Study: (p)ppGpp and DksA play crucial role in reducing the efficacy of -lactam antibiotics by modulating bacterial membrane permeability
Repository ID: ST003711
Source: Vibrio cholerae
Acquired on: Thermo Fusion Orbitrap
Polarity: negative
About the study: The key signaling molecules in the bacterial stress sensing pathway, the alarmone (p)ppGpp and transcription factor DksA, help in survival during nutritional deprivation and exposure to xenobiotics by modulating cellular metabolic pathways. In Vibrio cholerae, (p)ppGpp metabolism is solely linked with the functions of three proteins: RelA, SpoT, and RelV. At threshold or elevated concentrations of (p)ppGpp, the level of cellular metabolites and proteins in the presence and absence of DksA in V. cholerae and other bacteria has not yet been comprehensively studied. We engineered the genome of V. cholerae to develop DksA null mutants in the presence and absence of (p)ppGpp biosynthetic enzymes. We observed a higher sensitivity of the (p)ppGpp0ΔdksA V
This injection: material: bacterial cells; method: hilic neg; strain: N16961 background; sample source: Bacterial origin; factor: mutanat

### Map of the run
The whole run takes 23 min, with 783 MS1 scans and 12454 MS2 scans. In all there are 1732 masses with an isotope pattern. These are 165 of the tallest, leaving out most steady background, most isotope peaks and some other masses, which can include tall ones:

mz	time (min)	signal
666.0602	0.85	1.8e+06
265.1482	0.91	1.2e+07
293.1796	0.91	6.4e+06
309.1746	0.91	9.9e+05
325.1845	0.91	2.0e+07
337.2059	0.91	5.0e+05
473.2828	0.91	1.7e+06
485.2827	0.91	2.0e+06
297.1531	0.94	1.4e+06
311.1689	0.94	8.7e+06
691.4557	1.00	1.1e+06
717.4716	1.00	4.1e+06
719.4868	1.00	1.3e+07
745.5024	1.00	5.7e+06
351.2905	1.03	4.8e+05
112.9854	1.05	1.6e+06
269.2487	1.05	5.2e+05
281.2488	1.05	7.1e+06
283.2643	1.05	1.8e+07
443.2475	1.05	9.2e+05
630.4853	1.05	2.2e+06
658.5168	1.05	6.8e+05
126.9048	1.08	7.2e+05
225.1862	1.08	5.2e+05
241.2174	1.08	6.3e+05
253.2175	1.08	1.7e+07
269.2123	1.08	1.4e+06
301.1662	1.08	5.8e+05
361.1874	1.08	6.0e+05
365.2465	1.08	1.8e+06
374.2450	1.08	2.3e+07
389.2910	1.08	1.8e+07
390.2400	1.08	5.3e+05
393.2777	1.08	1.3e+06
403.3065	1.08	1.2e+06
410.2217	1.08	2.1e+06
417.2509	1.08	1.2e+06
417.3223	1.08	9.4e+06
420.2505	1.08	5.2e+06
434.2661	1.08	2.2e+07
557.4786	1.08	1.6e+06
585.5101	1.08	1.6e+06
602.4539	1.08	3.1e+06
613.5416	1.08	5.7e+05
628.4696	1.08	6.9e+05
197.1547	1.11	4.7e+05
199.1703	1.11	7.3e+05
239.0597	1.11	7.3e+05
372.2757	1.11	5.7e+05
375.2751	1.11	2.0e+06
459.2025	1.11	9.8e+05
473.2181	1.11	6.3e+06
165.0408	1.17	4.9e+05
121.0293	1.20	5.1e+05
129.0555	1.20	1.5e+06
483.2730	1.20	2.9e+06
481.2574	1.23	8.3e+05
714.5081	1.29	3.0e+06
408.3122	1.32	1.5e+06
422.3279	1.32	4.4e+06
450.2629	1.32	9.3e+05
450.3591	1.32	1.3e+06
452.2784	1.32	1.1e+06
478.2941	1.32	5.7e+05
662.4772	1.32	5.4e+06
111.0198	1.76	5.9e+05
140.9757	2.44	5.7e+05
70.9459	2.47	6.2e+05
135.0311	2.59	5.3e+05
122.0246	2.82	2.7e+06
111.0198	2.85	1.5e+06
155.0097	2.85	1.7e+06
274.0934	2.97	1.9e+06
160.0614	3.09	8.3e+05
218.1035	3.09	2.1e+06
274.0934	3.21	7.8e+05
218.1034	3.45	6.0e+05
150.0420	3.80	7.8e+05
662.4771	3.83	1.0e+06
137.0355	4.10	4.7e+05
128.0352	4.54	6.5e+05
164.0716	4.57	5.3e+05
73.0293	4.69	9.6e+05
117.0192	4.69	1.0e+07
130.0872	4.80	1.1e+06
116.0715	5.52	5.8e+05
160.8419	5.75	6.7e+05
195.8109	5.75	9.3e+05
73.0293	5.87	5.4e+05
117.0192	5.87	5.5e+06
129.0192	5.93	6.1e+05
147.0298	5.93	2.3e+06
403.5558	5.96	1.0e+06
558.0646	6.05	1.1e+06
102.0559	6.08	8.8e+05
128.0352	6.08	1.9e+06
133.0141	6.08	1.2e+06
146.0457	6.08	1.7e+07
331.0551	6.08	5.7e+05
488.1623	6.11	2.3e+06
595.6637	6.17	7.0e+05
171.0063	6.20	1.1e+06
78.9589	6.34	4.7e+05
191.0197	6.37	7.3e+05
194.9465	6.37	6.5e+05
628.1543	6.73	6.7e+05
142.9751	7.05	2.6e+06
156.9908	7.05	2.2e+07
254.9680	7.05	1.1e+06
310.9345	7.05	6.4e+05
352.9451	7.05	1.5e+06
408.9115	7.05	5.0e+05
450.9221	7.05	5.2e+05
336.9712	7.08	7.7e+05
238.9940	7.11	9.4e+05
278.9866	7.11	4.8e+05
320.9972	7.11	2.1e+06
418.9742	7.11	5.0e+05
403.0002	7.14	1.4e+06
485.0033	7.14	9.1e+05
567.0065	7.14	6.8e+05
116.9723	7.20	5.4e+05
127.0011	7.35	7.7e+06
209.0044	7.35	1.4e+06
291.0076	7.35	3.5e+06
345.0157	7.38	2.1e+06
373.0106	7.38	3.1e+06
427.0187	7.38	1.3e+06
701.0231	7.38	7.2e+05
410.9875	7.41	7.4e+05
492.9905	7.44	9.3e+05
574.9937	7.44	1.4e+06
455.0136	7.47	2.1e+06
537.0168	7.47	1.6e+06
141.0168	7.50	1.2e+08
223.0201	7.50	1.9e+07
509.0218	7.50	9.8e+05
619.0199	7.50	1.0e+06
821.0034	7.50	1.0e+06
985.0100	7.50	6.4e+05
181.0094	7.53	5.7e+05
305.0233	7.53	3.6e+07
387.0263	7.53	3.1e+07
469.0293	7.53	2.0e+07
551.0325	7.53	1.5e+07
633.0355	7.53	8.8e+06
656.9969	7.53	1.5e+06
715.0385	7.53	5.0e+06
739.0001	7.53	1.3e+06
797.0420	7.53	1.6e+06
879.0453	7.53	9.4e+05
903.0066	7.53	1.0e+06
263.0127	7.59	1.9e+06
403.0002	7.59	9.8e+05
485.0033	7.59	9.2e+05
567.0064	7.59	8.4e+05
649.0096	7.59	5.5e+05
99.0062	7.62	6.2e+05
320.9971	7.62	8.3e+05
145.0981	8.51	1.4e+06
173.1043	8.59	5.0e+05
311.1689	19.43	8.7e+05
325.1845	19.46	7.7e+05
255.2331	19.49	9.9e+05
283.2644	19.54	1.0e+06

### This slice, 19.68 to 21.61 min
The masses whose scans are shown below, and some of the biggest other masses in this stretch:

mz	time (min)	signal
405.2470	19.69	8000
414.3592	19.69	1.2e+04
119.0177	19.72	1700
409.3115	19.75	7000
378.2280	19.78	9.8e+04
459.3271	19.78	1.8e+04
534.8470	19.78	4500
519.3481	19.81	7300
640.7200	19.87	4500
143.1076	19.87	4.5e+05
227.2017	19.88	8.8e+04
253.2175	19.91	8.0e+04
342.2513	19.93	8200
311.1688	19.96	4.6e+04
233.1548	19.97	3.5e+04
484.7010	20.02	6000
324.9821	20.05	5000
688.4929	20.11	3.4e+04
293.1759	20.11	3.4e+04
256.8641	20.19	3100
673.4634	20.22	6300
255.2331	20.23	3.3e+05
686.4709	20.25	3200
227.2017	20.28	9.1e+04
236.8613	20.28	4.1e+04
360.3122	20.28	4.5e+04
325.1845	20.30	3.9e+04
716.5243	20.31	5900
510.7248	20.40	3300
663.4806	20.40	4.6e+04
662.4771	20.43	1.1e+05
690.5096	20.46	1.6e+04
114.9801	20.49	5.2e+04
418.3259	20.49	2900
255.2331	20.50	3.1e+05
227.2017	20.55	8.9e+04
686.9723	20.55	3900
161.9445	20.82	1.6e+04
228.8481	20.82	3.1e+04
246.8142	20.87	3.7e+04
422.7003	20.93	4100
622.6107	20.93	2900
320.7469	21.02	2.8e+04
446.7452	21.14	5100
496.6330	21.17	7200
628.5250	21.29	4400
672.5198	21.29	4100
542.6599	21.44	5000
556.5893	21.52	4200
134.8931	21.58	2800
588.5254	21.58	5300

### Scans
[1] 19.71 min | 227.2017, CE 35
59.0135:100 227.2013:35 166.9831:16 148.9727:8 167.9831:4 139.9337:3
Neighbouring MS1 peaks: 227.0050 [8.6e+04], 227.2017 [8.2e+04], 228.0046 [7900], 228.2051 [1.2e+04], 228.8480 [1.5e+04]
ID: Likely formula C14H28O2 ([M-H]-, ion C14H27O2-). Confidence 0.94. Class: Fatty Acyls.
Assigned peaks: 227.2013 = precursor; 59.0135 = C2H3O2-
Ranked candidates for C14H28O2 [M-H]-: Dodecyl acetate, CCCCCCCCCCCCOC(C)=O, p=0.11; Myristic acid, CCCCCCCCCCCCCC(=O)O, p=0.10; something else, p=0.79

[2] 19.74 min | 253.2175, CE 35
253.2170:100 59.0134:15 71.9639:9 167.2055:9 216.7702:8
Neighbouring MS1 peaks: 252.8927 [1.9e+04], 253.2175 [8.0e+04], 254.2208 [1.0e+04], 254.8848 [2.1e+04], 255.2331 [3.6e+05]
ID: Tentative composition C16H29O2-.

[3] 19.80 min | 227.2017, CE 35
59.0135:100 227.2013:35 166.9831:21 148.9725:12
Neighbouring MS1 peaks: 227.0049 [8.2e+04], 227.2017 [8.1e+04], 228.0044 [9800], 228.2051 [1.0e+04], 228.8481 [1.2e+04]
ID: Likely formula C14H28O2 ([M-H]-, ion C14H27O2-). Confidence 0.94. Class: Fatty Acyls.
Assigned peaks: 227.2013 = precursor; 59.0135 = C2H3O2-
Ranked candidates for C14H28O2 [M-H]-: Dodecyl acetate, CCCCCCCCCCCCOC(C)=O, p=0.11; Myristic acid, CCCCCCCCCCCCCC(=O)O, p=0.10; something else, p=0.79

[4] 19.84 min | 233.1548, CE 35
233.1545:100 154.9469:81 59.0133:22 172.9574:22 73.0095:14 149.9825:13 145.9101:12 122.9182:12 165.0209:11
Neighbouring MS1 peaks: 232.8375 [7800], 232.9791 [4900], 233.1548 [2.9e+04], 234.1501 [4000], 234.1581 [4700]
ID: Tentative composition C15H21O2-. This scan alone may not settle the call. Much of the strong signal is not assigned to this ion.

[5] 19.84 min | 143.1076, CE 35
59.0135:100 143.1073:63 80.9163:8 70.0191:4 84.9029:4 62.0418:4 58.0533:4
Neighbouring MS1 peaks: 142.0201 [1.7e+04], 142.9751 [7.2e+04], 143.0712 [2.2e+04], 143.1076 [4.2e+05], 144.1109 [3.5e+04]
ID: Likely formula C8H16O2 ([M-H]-, ion C8H15O2-). Confidence 0.95.
Assigned peaks: 143.1073 = precursor; 59.0135 = C2H3O2- loss of C6H12
Ranked candidates for C8H16O2 [M-H]-: Hexyl acetate, CCCCCCOC(C)=O, p=0.22; something else, p=0.78

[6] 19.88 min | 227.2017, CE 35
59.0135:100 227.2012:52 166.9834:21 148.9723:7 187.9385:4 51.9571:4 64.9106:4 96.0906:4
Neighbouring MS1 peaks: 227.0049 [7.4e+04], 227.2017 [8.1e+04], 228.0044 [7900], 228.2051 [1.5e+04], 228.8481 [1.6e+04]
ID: Likely formula C14H28O2 ([M-H]-, ion C14H27O2-). Confidence 0.94. Class: Fatty Acyls.
Assigned peaks: 227.2012 = precursor; 59.0135 = C2H3O2-
Ranked candidates for C14H28O2 [M-H]-: Dodecyl acetate, CCCCCCCCCCCCOC(C)=O, p=0.11; Myristic acid, CCCCCCCCCCCCCC(=O)O, p=0.10; something else, p=0.79

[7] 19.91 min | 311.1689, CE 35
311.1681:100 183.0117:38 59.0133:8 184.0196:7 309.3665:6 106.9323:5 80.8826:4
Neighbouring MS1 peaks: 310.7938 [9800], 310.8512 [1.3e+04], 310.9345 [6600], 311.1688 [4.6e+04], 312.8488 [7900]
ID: Likely formula C17H28O3S ([M-H]-, ion C17H27O3S-). Confidence 0.94. Class: Benzene and substituted derivatives.
Assigned peaks: 311.1681 = precursor; 184.0196 = C8H8O3S-•; 183.0117 = C8H7O3S-; 59.0133 = C2H3O2-
Ranked candidates for C17H28O3S [M-H]-: 4-undecan-3-ylbenzenesulfonic acid, CCCCCCCCC(CC)c1ccc(S(=O)(=O)O)cc1, p=0.13; 4-undecan-6-ylbenzenesulfonic acid, CCCCCC(CCCCC)c1ccc(S(=O)(=O)O)cc1, p=0.11; C11-LAS, CCCCCCC(CCCC)c1ccc(S(=O)(=O)O)cc1, p=0.07; 4-undecan-2-ylbenzenesulfonic acid, CCCCCCCCCC(C)c1ccc(S(=O)(=O)O)cc1, p=0.07; something else, p=0.62

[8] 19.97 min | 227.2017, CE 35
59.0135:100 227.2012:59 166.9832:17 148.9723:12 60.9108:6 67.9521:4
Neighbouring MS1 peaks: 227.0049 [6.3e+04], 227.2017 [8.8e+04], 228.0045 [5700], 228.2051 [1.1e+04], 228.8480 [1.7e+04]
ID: Likely formula C14H28O2 ([M-H]-, ion C14H27O2-). Confidence 0.94. Class: Fatty Acyls.
Assigned peaks: 227.2012 = precursor; 59.0135 = C2H3O2-
Ranked candidates for C14H28O2 [M-H]-: Dodecyl acetate, CCCCCCCCCCCCOC(C)=O, p=0.11; Myristic acid, CCCCCCCCCCCCCC(=O)O, p=0.10; something else, p=0.79

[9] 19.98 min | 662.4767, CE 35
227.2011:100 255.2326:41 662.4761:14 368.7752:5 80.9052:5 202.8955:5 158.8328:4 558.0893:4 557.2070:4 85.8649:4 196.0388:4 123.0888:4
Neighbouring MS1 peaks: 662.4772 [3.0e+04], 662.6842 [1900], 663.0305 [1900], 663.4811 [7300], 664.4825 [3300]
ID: [M-H]- of PE 14:0_16:0, C35H70NO8P (rule-based lipid annotation).
Assigned peaks: 662.4761 = precursor; 255.2326 = C16H31O2-; 227.2011 = C14H27O2-

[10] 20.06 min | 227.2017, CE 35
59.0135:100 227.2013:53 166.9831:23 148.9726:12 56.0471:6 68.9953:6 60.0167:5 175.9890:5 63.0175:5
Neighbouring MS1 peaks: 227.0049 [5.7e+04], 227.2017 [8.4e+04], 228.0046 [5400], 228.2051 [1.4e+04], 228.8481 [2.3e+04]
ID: Composition C14H27O2-; not identified further. Confidence 1.00. Class: Fatty Acyls. May be an in-source fragment.
Assigned peaks: 227.2013 = precursor; 59.0135 = C2H3O2-

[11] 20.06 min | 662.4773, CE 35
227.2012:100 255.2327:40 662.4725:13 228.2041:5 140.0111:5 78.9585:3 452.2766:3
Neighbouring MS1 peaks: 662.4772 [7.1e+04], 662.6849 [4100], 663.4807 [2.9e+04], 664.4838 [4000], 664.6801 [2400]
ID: Lipid: PE 14:0_16:0 (C35H70NO8P, [M-H]-). The spectrum gives chain length, not branching or attachment site.
Assigned peaks: 662.4725 = precursor; 255.2327 = C16H31O2-; 227.2012 = C14H27O2-; 140.0111 = C2H7NO4P-

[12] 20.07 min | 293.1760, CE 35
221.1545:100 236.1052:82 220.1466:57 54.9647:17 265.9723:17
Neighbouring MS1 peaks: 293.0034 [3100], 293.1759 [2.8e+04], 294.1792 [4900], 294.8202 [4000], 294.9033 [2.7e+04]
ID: Composition C17H25O4-; not identified further. Confidence 1.00. Class: Prenol lipids.
Assigned peaks: 236.1052 = C13H16O4-•; 221.1545 = C14H21O2- loss of C3H4O2; 220.1466 = C14H20O2-•

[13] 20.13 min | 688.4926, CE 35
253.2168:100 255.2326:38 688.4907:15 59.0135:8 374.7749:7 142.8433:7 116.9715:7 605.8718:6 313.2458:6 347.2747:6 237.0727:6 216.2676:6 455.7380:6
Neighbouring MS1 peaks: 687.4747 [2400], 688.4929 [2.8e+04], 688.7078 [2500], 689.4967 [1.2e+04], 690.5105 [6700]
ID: [M-H]- of PE 32:1, C37H72NO8P. Confidence 1.00.
Assigned peaks: 688.4907 = precursor; 255.2326 = C16H31O2-; 253.2168 = C16H29O2-; 59.0135 = C2H3O2-

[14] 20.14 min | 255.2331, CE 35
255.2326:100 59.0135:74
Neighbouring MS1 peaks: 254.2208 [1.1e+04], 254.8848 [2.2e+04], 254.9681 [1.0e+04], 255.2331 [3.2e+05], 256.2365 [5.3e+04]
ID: Composition C16H31O2-; not identified further. May be an in-source fragment. Confidence 0.94.
Assigned peaks: 255.2326 = precursor; 59.0135 = C2H3O2-

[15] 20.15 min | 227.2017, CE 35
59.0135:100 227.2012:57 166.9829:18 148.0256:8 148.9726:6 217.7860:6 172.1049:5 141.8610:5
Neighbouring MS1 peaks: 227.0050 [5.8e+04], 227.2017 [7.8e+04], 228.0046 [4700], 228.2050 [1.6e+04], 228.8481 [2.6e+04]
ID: Composition C14H27O2-; not identified further. Confidence 1.00. Class: Fatty Acyls. May be an in-source fragment.
Assigned peaks: 227.2012 = precursor; 59.0135 = C2H3O2-

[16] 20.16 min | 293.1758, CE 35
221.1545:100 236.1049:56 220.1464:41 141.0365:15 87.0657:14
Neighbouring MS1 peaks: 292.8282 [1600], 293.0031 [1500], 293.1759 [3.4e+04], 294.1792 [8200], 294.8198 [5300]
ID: Composition C17H25O4-; not identified further. Confidence 1.00. Class: Prenol lipids.
Assigned peaks: 236.1049 = C13H16O4-•; 221.1545 = C14H21O2- loss of C3H4O2; 220.1464 = C14H20O2-•

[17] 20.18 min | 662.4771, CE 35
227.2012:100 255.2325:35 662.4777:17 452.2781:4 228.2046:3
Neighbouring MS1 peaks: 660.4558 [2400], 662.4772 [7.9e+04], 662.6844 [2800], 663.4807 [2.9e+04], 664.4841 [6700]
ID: [M-H]- of PE 14:0_16:0, C35H70NO8P (rule-based lipid annotation). Branching and the place of the chain on the backbone are not determined.
Assigned peaks: 662.4777 = precursor; 255.2325 = C16H31O2-; 227.2012 = C14H27O2-

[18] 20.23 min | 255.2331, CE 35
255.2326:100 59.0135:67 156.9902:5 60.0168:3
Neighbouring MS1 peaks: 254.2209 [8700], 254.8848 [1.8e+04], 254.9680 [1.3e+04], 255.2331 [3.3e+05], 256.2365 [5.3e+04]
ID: Composition C16H31O2-; not identified further. Confidence 1.00. Class: Fatty Acyls. May be an in-source fragment.
Assigned peaks: 255.2326 = precursor; 59.0135 = C2H3O2-

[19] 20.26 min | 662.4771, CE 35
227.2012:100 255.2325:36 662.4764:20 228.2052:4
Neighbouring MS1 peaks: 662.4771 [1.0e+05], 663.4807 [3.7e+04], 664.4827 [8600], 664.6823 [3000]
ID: Lipid: PE 14:0_16:0 (C35H70NO8P, [M-H]-).
Assigned peaks: 662.4764 = precursor; 255.2325 = C16H31O2-; 227.2012 = C14H27O2-

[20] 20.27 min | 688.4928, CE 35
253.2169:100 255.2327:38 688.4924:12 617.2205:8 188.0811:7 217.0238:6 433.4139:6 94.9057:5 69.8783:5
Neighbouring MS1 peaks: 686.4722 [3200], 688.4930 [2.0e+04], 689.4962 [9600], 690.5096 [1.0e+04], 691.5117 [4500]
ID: [M-H]- of PE 32:1, C37H72NO8P. Confidence 0.90.
Assigned peaks: 688.4924 = precursor; 255.2327 = C16H31O2-; 253.2169 = C16H29O2-

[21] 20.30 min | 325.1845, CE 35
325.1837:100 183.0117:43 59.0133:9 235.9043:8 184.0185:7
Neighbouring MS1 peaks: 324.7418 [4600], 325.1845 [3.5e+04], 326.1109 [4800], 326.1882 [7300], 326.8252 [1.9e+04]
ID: Likely formula C18H30O3S ([M-H]-, ion C18H29O3S-). Confidence 0.96. Class: Benzene and substituted derivatives.
Assigned peaks: 325.1837 = precursor; 184.0185 = C8H8O3S-•; 183.0117 = C8H7O3S-; 59.0133 = C2H3O2-
Ranked candidates for C18H30O3S [M-H]-: 4-dodecan-3-ylbenzenesulfonic acid, CCCCCCCCCC(CC)c1ccc(S(=O)(=O)O)cc1, p=0.17; 4-dodecan-2-ylbenzenesulfonic acid, CCCCCCCCCCC(C)c1ccc(S(=O)(=O)O)cc1, p=0.11; Dodecylbenzenesulfonic acid, CCCCCCCCCCCCc1ccc(S(=O)(=O)O)cc1, p=0.11; 4-dodecan-4-ylbenzenesulfonic acid, CCCCCCCCC(CCC)c1ccc(S(=O)(=O)O)cc1, p=0.04; 4-dodecan-5-ylbenzenesulfonic acid, CCCCCCCC(CCCC)c1ccc(S(=O)(=O)O)cc1, p=0.03; something else, p=0.54

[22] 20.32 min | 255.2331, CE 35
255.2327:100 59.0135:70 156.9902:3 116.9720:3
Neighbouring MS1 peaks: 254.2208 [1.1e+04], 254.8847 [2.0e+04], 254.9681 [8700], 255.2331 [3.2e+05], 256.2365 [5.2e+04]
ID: Composition C16H31O2-; not identified further. Confidence 1.00. Class: Fatty Acyls. May be an in-source fragment.
Assigned peaks: 255.2327 = precursor; 59.0135 = C2H3O2-

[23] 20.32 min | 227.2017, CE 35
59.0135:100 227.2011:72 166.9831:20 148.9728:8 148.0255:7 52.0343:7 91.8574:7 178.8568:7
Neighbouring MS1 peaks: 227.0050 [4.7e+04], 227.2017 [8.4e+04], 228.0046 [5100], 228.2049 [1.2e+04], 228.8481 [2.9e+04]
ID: Composition C14H27O2-; not identified further. Confidence 1.00. Class: Fatty Acyls. May be an in-source fragment.
Assigned peaks: 227.2011 = precursor; 59.0135 = C2H3O2-

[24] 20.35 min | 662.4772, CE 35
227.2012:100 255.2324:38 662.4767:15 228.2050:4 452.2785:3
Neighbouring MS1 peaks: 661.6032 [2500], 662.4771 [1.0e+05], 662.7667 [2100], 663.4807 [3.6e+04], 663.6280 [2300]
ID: Lipid: PE 14:0_16:0 (C35H70NO8P, [M-H]-).
Assigned peaks: 662.4767 = precursor; 255.2324 = C16H31O2-; 227.2012 = C14H27O2-

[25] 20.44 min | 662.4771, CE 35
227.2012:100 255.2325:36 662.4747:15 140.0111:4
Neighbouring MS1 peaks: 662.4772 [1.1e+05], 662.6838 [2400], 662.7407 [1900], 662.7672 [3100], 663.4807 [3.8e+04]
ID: Lipid: PE 14:0_16:0 (C35H70NO8P, [M-H]-). Branching and the place of the chain on the backbone are not determined.
Assigned peaks: 662.4747 = precursor; 255.2325 = C16H31O2-; 227.2012 = C14H27O2-

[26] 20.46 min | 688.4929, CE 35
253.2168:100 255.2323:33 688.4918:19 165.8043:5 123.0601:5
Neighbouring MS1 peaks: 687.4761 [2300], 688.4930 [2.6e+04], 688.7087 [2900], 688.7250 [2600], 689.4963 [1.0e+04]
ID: [M-H]- of PE 32:1, C37H72NO8P. Confidence 0.93.
Assigned peaks: 688.4918 = precursor; 255.2323 = C16H31O2-; 253.2168 = C16H29O2-

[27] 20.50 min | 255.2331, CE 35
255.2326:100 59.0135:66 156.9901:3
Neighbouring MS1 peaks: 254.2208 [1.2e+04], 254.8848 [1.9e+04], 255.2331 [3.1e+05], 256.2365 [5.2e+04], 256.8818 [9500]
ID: Composition C16H31O2-; not identified further. May be an in-source fragment. Confidence 0.95.
Assigned peaks: 255.2326 = precursor; 59.0135 = C2H3O2-

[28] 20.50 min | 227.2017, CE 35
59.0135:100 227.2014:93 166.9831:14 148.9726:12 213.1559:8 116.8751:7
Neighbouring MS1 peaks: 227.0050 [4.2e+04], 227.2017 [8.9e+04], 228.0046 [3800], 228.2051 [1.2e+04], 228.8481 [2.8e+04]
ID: Composition C14H27O2-; not identified further. Confidence 1.00. Class: Fatty Acyls. May be an in-source fragment.
Assigned peaks: 227.2014 = precursor; 59.0135 = C2H3O2-

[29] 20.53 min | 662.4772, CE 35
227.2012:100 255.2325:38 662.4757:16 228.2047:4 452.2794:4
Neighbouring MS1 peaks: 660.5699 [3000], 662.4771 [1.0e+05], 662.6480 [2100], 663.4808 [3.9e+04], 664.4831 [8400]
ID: Level 3: PE 14:0_16:0 | C35H70NO8P | [M-H]-.
Assigned peaks: 662.4757 = precursor; 255.2325 = C16H31O2-; 227.2012 = C14H27O2-

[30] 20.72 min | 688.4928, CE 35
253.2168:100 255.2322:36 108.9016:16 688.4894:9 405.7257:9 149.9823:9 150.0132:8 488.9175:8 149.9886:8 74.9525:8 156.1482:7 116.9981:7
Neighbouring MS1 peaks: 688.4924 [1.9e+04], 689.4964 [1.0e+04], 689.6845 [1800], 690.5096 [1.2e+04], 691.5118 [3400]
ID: Probably PE 32:1, C37H72NO8P, as [M-H]-. Confidence 0.89.
Assigned peaks: 688.4894 = precursor; 255.2322 = C16H31O2-; 253.2168 = C16H29O2-

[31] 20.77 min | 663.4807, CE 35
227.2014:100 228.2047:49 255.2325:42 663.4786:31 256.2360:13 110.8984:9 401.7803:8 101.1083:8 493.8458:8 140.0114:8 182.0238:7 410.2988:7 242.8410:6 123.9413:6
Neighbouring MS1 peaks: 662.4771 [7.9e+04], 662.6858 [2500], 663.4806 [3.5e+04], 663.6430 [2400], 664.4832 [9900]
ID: [M-H]- of PE 30:0, C35H70NO8P. What was isolated is the M+1 isotope of that ion. Confidence 0.92.

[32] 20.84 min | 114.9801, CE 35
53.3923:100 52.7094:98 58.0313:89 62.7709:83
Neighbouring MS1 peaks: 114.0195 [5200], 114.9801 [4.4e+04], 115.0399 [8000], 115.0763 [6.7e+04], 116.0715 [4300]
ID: Tentative composition CH4ClO4-. This ion alone may not settle the call. Much of the strong signal is not assigned to this ion. The spectrum may be mixed.

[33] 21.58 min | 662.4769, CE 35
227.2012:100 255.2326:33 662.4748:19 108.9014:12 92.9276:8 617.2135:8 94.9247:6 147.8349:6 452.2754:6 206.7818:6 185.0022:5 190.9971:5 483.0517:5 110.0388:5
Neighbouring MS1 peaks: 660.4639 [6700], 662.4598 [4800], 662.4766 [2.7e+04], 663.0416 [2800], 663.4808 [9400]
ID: Likely formula C35H70NO8P ([M-H]-, ion C35H69NO8P-). Confidence 0.92. Class: Glycerophospholipids.
Assigned peaks: 662.4748 = precursor; 255.2326 = C16H31O2-; 227.2012 = C14H27O2-

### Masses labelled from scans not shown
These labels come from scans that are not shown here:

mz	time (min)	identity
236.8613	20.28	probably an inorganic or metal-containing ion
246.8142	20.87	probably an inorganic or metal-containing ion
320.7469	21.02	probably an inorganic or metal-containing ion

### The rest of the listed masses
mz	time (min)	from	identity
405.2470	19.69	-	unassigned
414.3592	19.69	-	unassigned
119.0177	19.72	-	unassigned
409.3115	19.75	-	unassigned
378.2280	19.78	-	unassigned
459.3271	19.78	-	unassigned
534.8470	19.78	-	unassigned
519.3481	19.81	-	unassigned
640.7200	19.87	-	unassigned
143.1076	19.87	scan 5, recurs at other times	probably C8H16O2 [M-H]- (perhaps background, or a peak's tail)
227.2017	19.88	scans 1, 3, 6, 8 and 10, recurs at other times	probably C14H28O2 [M-H]- (perhaps background, or a peak's tail)
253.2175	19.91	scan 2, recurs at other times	tentatively C16H29O2- (perhaps background, or a peak's tail)
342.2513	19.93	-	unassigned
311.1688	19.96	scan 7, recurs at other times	probably C17H28O3S [M-H]- (perhaps background, or a peak's tail)
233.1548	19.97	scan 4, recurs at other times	tentatively C15H21O2- (the spectrum may be mixed) (perhaps background, or a peak's tail)
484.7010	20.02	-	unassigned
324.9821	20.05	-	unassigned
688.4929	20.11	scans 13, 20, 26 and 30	PE 32:1, C37H72NO8P [M-H]-
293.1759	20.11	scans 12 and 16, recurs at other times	C17H25O4- (perhaps background, or a peak's tail)
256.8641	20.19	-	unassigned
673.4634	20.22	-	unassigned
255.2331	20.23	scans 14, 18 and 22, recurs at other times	C16H31O2- (perhaps background, or a peak's tail)
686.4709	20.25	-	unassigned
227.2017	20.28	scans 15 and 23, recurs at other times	C14H27O2- (perhaps background, or a peak's tail)
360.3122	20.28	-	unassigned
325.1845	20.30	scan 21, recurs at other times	probably C18H30O3S [M-H]- (perhaps background, or a peak's tail)
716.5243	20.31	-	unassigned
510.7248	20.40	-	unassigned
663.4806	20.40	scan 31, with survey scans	probably an isotope peak of 662.4771
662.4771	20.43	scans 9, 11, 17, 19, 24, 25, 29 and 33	PE 14:0_16:0, C35H70NO8P [M-H]-
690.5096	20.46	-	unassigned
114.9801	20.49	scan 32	tentatively CH4ClO4- (the spectrum may be mixed)
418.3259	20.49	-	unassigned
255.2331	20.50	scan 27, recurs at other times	C16H31O2- (perhaps background, or a peak's tail)
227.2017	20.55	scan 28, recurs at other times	C14H27O2- (perhaps background, or a peak's tail)
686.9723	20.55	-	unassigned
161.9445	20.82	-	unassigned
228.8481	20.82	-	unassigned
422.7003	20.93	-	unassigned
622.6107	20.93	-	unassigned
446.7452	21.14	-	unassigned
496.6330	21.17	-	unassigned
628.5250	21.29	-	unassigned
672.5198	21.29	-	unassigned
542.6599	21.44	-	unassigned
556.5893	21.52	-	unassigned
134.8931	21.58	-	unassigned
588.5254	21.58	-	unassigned